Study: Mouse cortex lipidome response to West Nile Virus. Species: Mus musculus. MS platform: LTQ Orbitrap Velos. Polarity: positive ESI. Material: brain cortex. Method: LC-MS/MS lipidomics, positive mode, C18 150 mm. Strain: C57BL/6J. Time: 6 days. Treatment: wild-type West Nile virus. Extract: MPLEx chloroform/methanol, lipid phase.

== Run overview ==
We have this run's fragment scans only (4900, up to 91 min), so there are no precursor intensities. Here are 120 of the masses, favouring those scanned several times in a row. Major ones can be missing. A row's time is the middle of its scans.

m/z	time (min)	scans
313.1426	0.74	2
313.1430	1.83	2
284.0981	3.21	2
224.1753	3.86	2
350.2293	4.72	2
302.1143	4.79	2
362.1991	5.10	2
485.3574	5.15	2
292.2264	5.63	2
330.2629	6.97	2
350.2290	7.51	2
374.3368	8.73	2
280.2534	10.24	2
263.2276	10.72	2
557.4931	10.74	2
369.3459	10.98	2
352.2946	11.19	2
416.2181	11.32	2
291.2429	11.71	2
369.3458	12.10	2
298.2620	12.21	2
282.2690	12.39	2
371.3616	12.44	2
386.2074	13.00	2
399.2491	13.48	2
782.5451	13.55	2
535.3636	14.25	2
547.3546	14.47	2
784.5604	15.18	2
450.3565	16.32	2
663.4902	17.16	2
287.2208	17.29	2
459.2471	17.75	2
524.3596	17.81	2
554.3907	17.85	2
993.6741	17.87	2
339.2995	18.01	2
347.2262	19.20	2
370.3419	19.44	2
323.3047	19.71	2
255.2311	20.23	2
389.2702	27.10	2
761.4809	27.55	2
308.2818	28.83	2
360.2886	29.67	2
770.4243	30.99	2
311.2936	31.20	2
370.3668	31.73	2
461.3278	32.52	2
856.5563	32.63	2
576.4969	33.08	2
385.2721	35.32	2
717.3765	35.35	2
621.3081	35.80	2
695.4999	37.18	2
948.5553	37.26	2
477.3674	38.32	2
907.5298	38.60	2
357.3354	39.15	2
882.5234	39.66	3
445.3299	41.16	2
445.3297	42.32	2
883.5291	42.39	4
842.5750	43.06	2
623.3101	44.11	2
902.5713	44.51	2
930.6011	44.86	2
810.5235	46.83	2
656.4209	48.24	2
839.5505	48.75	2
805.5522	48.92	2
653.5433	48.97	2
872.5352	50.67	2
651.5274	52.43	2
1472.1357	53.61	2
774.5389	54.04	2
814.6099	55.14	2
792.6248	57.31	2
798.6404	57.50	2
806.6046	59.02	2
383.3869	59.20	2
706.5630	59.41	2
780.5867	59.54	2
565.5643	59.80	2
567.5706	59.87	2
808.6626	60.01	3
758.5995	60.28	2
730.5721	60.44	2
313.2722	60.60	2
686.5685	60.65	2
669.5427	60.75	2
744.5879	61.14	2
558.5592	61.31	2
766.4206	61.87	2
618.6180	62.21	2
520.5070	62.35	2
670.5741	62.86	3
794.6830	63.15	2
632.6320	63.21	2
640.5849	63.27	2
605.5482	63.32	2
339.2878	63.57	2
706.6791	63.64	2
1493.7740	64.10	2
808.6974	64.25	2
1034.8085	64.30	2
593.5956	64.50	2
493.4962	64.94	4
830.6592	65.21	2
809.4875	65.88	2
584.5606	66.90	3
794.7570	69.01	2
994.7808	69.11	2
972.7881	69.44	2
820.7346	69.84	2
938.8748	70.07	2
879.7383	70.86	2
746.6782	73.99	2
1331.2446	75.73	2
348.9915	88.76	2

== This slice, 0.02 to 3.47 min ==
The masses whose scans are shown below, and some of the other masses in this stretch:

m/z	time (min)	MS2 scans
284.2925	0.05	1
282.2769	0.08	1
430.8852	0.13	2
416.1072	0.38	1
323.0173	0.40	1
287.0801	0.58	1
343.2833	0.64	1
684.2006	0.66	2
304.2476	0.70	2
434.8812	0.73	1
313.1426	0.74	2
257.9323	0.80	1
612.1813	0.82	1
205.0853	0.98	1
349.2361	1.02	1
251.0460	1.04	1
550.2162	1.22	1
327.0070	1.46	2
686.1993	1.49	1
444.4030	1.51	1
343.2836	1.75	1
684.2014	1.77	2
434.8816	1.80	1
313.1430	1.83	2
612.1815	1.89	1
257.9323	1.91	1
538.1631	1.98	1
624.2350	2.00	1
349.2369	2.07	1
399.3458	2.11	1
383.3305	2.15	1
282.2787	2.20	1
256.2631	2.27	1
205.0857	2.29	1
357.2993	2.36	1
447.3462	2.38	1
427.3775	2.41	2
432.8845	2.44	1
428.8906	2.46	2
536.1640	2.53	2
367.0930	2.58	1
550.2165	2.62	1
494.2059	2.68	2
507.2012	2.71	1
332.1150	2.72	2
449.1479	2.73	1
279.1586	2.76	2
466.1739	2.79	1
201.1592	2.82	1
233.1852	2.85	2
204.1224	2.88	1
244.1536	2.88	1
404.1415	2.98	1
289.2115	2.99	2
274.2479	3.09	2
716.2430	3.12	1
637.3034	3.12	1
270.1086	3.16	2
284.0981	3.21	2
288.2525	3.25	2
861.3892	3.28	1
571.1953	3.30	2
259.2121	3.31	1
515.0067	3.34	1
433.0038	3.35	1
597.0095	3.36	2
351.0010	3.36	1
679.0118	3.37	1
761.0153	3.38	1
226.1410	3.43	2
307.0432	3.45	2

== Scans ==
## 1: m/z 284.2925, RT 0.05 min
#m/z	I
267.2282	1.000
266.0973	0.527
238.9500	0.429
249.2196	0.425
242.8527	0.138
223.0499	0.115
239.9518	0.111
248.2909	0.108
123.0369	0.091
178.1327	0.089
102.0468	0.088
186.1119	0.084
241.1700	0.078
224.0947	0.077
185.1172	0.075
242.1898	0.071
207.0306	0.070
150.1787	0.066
Best ion formula, uncertain: C18H38NO+. A better scan would help confirm this. Much of the strong signal is not assigned to this ion.

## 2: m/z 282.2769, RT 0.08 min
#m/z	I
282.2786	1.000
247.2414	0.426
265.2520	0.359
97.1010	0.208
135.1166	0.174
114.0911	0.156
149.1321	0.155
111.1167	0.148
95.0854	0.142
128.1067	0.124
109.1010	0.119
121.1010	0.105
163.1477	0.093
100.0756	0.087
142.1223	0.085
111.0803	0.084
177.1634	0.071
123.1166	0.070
Tentatively the lipid FA 18:1 amide (C18H35NO, [M+H]+).
Fragment ions:
  282.2786 = precursor
  265.2520 = C18H33O+ loss of NH3
  247.2414 = C18H31+ loss of H2O + NH3
  149.1321 = C11H17+
  142.1223 = C8H16NO+
  135.1166 = C10H15+
  128.1067 = C7H14NO+
  123.1166 = C9H15+
  121.1010 = C9H13+
  114.0911 = C6H12NO+
  111.1167 = C8H15+
  111.0803 = C7H11O+
  109.1010 = C8H13+
  100.0756 = C5H10NO+
  97.1010 = C7H13+
  95.0854 = C7H11+

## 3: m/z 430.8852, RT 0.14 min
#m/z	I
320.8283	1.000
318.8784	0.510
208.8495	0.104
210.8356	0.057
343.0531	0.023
Likely inorganic or metal-containing ion.

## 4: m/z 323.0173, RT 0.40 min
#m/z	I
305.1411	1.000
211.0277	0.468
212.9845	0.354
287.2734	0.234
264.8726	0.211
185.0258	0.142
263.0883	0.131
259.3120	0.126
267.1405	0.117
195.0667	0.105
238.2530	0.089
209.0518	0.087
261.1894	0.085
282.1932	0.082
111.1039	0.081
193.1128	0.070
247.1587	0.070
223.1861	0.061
Likely inorganic or metal-containing ion. A better scan would help confirm this.

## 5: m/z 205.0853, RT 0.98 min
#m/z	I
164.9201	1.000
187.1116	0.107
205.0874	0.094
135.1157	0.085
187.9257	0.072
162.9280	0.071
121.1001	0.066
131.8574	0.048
Likely inorganic or metal-containing ion.

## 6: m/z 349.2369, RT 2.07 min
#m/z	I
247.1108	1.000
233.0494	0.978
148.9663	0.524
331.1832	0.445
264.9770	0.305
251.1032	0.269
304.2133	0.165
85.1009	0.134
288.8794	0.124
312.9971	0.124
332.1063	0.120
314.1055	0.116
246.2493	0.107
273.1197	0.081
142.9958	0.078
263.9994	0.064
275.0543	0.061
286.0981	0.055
Best ion formula, uncertain: C21H33O4+. A better scan would help confirm this. Much of the strong signal is not assigned to this ion.

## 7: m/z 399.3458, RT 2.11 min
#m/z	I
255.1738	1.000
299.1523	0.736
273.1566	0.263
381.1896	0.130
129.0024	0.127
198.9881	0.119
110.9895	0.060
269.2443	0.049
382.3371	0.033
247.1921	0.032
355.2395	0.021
Ion formula C24H47O4+; adduct and structure open. A better scan would help confirm this. Much of the strong signal is not assigned to this ion.

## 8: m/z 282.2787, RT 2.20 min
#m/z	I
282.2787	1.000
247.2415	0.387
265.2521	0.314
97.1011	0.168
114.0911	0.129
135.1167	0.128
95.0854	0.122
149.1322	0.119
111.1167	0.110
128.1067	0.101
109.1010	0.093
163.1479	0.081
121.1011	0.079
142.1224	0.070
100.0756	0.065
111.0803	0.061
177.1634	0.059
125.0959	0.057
Tentatively the lipid FA 18:1 amide (C18H35NO, [M+H]+).
Fragment ions:
  282.2787 = precursor
  265.2521 = C18H33O+ loss of NH3
  247.2415 = C18H31+ loss of H2O + NH3
  149.1322 = C11H17+
  142.1224 = C8H16NO+
  135.1167 = C10H15+
  128.1067 = C7H14NO+
  125.0959 = C8H13O+
  121.1011 = C9H13+
  114.0911 = C6H12NO+
  111.1167 = C8H15+
  111.0803 = C7H11O+
  109.1010 = C8H13+
  100.0756 = C5H10NO+
  97.1011 = C7H13+
  95.0854 = C7H11+

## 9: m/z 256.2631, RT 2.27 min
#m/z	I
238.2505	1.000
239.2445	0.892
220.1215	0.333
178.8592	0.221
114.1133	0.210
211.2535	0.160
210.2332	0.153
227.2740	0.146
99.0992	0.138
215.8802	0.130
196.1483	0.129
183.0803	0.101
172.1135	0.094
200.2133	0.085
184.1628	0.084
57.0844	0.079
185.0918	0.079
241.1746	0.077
Best ion formula, uncertain: C16H34NO+. A better scan would help confirm this. Much of the strong signal is not assigned to this ion.

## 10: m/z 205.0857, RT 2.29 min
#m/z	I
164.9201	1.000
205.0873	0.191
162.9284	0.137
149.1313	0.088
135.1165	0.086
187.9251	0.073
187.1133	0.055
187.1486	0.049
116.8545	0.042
Likely inorganic or metal-containing ion.

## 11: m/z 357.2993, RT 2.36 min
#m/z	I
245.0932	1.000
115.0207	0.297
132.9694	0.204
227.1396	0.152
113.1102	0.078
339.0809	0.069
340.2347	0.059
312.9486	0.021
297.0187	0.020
Ion formula C21H41O4+; adduct and structure open. A better scan would help confirm this. Much of the strong signal is not assigned to this ion.

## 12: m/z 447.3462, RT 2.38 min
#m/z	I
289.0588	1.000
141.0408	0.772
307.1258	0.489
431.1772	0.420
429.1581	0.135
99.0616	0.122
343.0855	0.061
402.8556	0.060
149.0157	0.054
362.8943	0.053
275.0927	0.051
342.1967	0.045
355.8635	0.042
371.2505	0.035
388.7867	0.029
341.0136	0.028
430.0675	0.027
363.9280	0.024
Best ion formula, uncertain: C28H47O4+. A better scan would help confirm this. Much of the strong signal is not assigned to this ion.

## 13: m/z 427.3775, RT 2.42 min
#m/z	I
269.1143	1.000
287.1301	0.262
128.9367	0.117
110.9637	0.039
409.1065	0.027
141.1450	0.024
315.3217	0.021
Best ion formula, uncertain: C26H51O4+. A better scan would help confirm this. Much of the strong signal is not assigned to this ion.

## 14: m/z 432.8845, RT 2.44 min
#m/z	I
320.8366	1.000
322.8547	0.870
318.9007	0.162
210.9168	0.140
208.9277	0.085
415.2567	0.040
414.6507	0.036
Likely inorganic or metal-containing ion. A better scan would help confirm this.

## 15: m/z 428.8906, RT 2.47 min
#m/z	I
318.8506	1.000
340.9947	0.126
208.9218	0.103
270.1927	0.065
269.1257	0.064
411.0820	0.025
Ion formula C9H16Cl6O4P+; adduct and structure open. A better scan would help confirm this. Much of the strong signal is not assigned to this ion.

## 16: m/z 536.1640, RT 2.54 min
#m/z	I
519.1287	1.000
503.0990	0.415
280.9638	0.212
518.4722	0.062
Likely siloxane background ion. A better scan would help confirm this.

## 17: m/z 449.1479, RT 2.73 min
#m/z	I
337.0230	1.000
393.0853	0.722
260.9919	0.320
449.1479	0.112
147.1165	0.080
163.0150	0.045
Ion C19H31O8P2+, likely [M+H]+ of C19H30O8P2; structure open.
Candidates for C19H30O8P2 [M+H]+, with the chance of each:
  0.43 CC(C)(C)c1ccc(OP2(=O)OCC3(COP(=O)(O)OC3)CO2)c(C(C)(C)C)c1
  0.57 none of these
Fragment ions:
  449.1479 = precursor
  393.0853 = C15H23O8P2+ loss of C4H8
  337.0230 = C11H15O8P2+
  260.9919 = C5H11O8P2+
  163.0150 = C5H8O4P+
  147.1165 = C11H15+

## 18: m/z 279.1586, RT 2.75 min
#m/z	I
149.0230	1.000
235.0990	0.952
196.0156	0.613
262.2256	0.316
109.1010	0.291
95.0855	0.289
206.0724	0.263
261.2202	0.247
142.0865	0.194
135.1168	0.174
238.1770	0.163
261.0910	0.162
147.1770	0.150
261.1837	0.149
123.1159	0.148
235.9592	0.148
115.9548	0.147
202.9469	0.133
Ion C16H23O4+, likely [M+H]+ of C16H22O4; structure open.

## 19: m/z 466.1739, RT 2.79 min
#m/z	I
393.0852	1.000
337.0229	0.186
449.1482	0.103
Comes out with scan 17, and together they fit one molecule, C19H30O8P2, as [M+H]+ there and [M+NH4]+ here. That would make the ion C19H34NO8P2+.
Fragment ions:
  449.1482 = C19H31O8P2+ loss of NH3
  393.0852 = C15H23O8P2+ loss of C4H11N
  337.0229 = C11H15O8P2+

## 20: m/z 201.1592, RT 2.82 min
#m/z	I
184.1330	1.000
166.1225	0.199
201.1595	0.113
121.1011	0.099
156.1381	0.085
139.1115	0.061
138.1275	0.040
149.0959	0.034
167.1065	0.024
Tentatively decanediamide, NC(=O)CCCCCCCCC(N)=O or a related isomer (C10H20N2O2, [M+H]+).
Candidates for C10H20N2O2 [M+H]+, with the chance of each:
  0.38 decanediamide, NC(=O)CCCCCCCCC(N)=O
  0.03 2-methylnonanediamide, CC(CCCCCCC(N)=O)C(N)=O
  0.59 none of these
Fragment ions:
  201.1595 = precursor
  184.1330 = C10H18NO2+ loss of NH3
  166.1225 = C10H16NO+ loss of H2O + NH3
  156.1381 = C9H18NO+ loss of CH3NO
  139.1115 = C9H15O+ loss of CH6N2O
  121.1011 = C9H13+

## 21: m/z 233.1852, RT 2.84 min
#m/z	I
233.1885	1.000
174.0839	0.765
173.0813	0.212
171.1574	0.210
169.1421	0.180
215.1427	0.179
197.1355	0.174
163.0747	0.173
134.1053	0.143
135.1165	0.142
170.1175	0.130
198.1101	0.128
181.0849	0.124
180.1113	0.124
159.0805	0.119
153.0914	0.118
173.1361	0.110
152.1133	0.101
No confident match or formula.

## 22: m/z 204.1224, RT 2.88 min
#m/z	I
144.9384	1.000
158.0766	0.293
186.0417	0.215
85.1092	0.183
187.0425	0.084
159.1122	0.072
Best ion formula, uncertain: C9H18NO4+. Much of the strong signal is not assigned to this ion.

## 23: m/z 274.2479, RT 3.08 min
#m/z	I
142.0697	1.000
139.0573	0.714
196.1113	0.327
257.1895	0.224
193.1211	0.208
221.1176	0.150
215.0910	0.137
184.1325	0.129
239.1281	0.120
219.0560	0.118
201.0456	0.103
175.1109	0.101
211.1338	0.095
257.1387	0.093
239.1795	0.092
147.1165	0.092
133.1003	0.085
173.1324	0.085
No annotation.

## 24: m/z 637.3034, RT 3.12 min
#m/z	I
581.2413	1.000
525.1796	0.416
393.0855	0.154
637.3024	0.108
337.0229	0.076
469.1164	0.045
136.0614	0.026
[M+H]+ of C33H50O8P2; best candidate, uncertain: CC(C)(C)c1ccc(OP2(=O)OCC3(CO2)COP(=O)(Oc2ccc(C(C)(C)C)cc2C(C)(C)C)OC3)c(C(C)(C)C)c1. A better scan would help confirm this.
Candidates for C33H50O8P2 [M+H]+, with the chance of each:
  0.56 CC(C)(C)c1ccc(OP2(=O)OCC3(CO2)COP(=O)(Oc2ccc(C(C)(C)C)cc2C(C)(C)C)OC3)c(C(C)(C)C)c1
  0.44 none of these
Fragment ions:
  637.3024 = precursor
  581.2413 = C29H43O8P2+ loss of C4H8
  525.1796 = C25H35O8P2+
  469.1164 = C21H27O8P2+
  393.0855 = C15H23O8P2+
  337.0229 = C11H15O8P2+

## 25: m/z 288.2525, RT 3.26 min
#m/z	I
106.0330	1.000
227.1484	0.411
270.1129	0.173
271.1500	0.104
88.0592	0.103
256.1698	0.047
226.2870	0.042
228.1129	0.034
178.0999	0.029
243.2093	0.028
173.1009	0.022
Best ion formula, uncertain: C16H34NO3+. Much of the strong signal is not assigned to this ion.

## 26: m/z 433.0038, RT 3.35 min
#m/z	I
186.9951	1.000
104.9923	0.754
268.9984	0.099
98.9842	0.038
Probably not a sample metabolite as such: salt cluster ion, C10H15O10Na6+.

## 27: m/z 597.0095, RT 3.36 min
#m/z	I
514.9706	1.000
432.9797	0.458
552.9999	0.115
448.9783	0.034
Likely inorganic or metal-containing ion.

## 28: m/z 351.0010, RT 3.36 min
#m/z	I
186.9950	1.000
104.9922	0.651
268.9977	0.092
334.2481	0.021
Probably not a sample metabolite as such: salt cluster ion, C8H12O8Na5+.

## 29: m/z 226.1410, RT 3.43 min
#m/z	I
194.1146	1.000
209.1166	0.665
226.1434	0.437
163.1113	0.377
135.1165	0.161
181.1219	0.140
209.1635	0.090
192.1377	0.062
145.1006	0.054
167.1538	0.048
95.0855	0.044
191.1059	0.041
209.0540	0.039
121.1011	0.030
Neutral losses: CH4O to 194.1146.

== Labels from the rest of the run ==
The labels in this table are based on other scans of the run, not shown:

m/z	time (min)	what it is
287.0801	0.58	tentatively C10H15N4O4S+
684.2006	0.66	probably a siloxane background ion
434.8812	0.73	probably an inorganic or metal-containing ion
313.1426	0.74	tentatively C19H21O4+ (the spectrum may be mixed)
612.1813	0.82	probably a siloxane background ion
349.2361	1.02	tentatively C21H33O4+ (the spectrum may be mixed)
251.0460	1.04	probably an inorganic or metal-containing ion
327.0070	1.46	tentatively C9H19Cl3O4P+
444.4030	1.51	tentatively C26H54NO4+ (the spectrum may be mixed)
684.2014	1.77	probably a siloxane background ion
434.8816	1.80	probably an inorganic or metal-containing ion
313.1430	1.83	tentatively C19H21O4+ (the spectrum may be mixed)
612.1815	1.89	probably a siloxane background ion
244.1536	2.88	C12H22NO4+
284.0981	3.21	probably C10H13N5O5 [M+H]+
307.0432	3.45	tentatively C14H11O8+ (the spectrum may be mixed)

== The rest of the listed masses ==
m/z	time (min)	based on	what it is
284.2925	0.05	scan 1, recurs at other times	tentatively C18H38NO+ (the spectrum may be mixed) (perhaps background, or a peak's tail)
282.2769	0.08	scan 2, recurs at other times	tentatively FA 18:1 amide, C18H35NO [M+H]+, usually a lab contaminant (perhaps background, or a peak's tail)
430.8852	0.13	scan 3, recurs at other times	probably an inorganic or metal-containing ion (perhaps background, or a peak's tail)
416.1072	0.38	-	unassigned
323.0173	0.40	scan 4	probably an inorganic or metal-containing ion
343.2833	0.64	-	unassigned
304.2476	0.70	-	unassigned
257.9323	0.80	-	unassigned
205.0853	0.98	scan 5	probably an inorganic or metal-containing ion
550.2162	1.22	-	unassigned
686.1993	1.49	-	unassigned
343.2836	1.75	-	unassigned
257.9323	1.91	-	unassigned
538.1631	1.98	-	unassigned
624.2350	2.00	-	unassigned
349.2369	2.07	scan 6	tentatively C21H33O4+ (the spectrum may be mixed)
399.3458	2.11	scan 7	probably C24H47O4+ (the spectrum may be mixed)
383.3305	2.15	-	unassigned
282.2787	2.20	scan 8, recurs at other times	tentatively FA 18:1 amide, C18H35NO [M+H]+, usually a lab contaminant (perhaps background, or a peak's tail)
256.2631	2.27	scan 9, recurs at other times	tentatively C16H34NO+ (the spectrum may be mixed) (perhaps background, or a peak's tail)
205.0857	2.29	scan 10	probably an inorganic or metal-containing ion
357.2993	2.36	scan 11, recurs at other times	probably C21H41O4+ (the spectrum may be mixed) (perhaps background, or a peak's tail)
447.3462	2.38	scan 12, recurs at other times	tentatively C28H47O4+ (the spectrum may be mixed) (perhaps background, or a peak's tail)
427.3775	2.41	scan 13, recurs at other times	tentatively C26H51O4+ (the spectrum may be mixed) (perhaps background, or a peak's tail)
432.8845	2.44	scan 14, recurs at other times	probably an inorganic or metal-containing ion (perhaps background, or a peak's tail)
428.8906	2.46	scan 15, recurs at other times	probably C9H16Cl6O4P+ (the spectrum may be mixed) (perhaps background, or a peak's tail)
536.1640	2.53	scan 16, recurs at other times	probably a siloxane background ion (perhaps background, or a peak's tail)
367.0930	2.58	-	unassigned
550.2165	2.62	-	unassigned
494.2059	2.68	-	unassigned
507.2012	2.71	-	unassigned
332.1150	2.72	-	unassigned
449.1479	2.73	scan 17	probably C19H30O8P2 [M+H]+
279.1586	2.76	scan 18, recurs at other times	probably C16H22O4 [M+H]+ (perhaps background, or a peak's tail)
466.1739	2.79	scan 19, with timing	probably [M+NH4]+ of the molecule that gives 449.1479 (C19H30O8P2)
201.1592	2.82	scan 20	tentatively decanediamide or an isomer, C10H20N2O2 [M+H]+
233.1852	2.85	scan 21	unassigned
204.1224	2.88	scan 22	tentatively C9H18NO4+ (the spectrum may be mixed)
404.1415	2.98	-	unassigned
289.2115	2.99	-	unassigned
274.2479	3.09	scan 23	unassigned
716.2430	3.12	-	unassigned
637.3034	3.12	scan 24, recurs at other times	tentatively CC(C)(C)c1ccc(OP2(=O)OCC3(CO2)COP(=O)(Oc2ccc(C(C)(C)C)cc2C(C)(C)C)OC3)c(C(C)(C)C)c1, C33H50O8P2 [M+H]+, usually a lab contaminant (perhaps background, or a peak's tail)
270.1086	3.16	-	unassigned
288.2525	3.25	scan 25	tentatively C16H34NO3+ (the spectrum may be mixed)
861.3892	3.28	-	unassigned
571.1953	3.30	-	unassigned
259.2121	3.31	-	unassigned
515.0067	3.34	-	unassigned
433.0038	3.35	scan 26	probably a salt cluster ion
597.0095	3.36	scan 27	probably an inorganic or metal-containing ion
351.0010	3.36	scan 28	probably a salt cluster ion
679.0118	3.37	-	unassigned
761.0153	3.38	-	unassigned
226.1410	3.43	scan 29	unassigned

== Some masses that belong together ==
- At 2.73 min, 2 masses probably come from one molecule, C19H30O8P2: 449.1479 [M+H]+ and 466.1739 [M+NH4]+.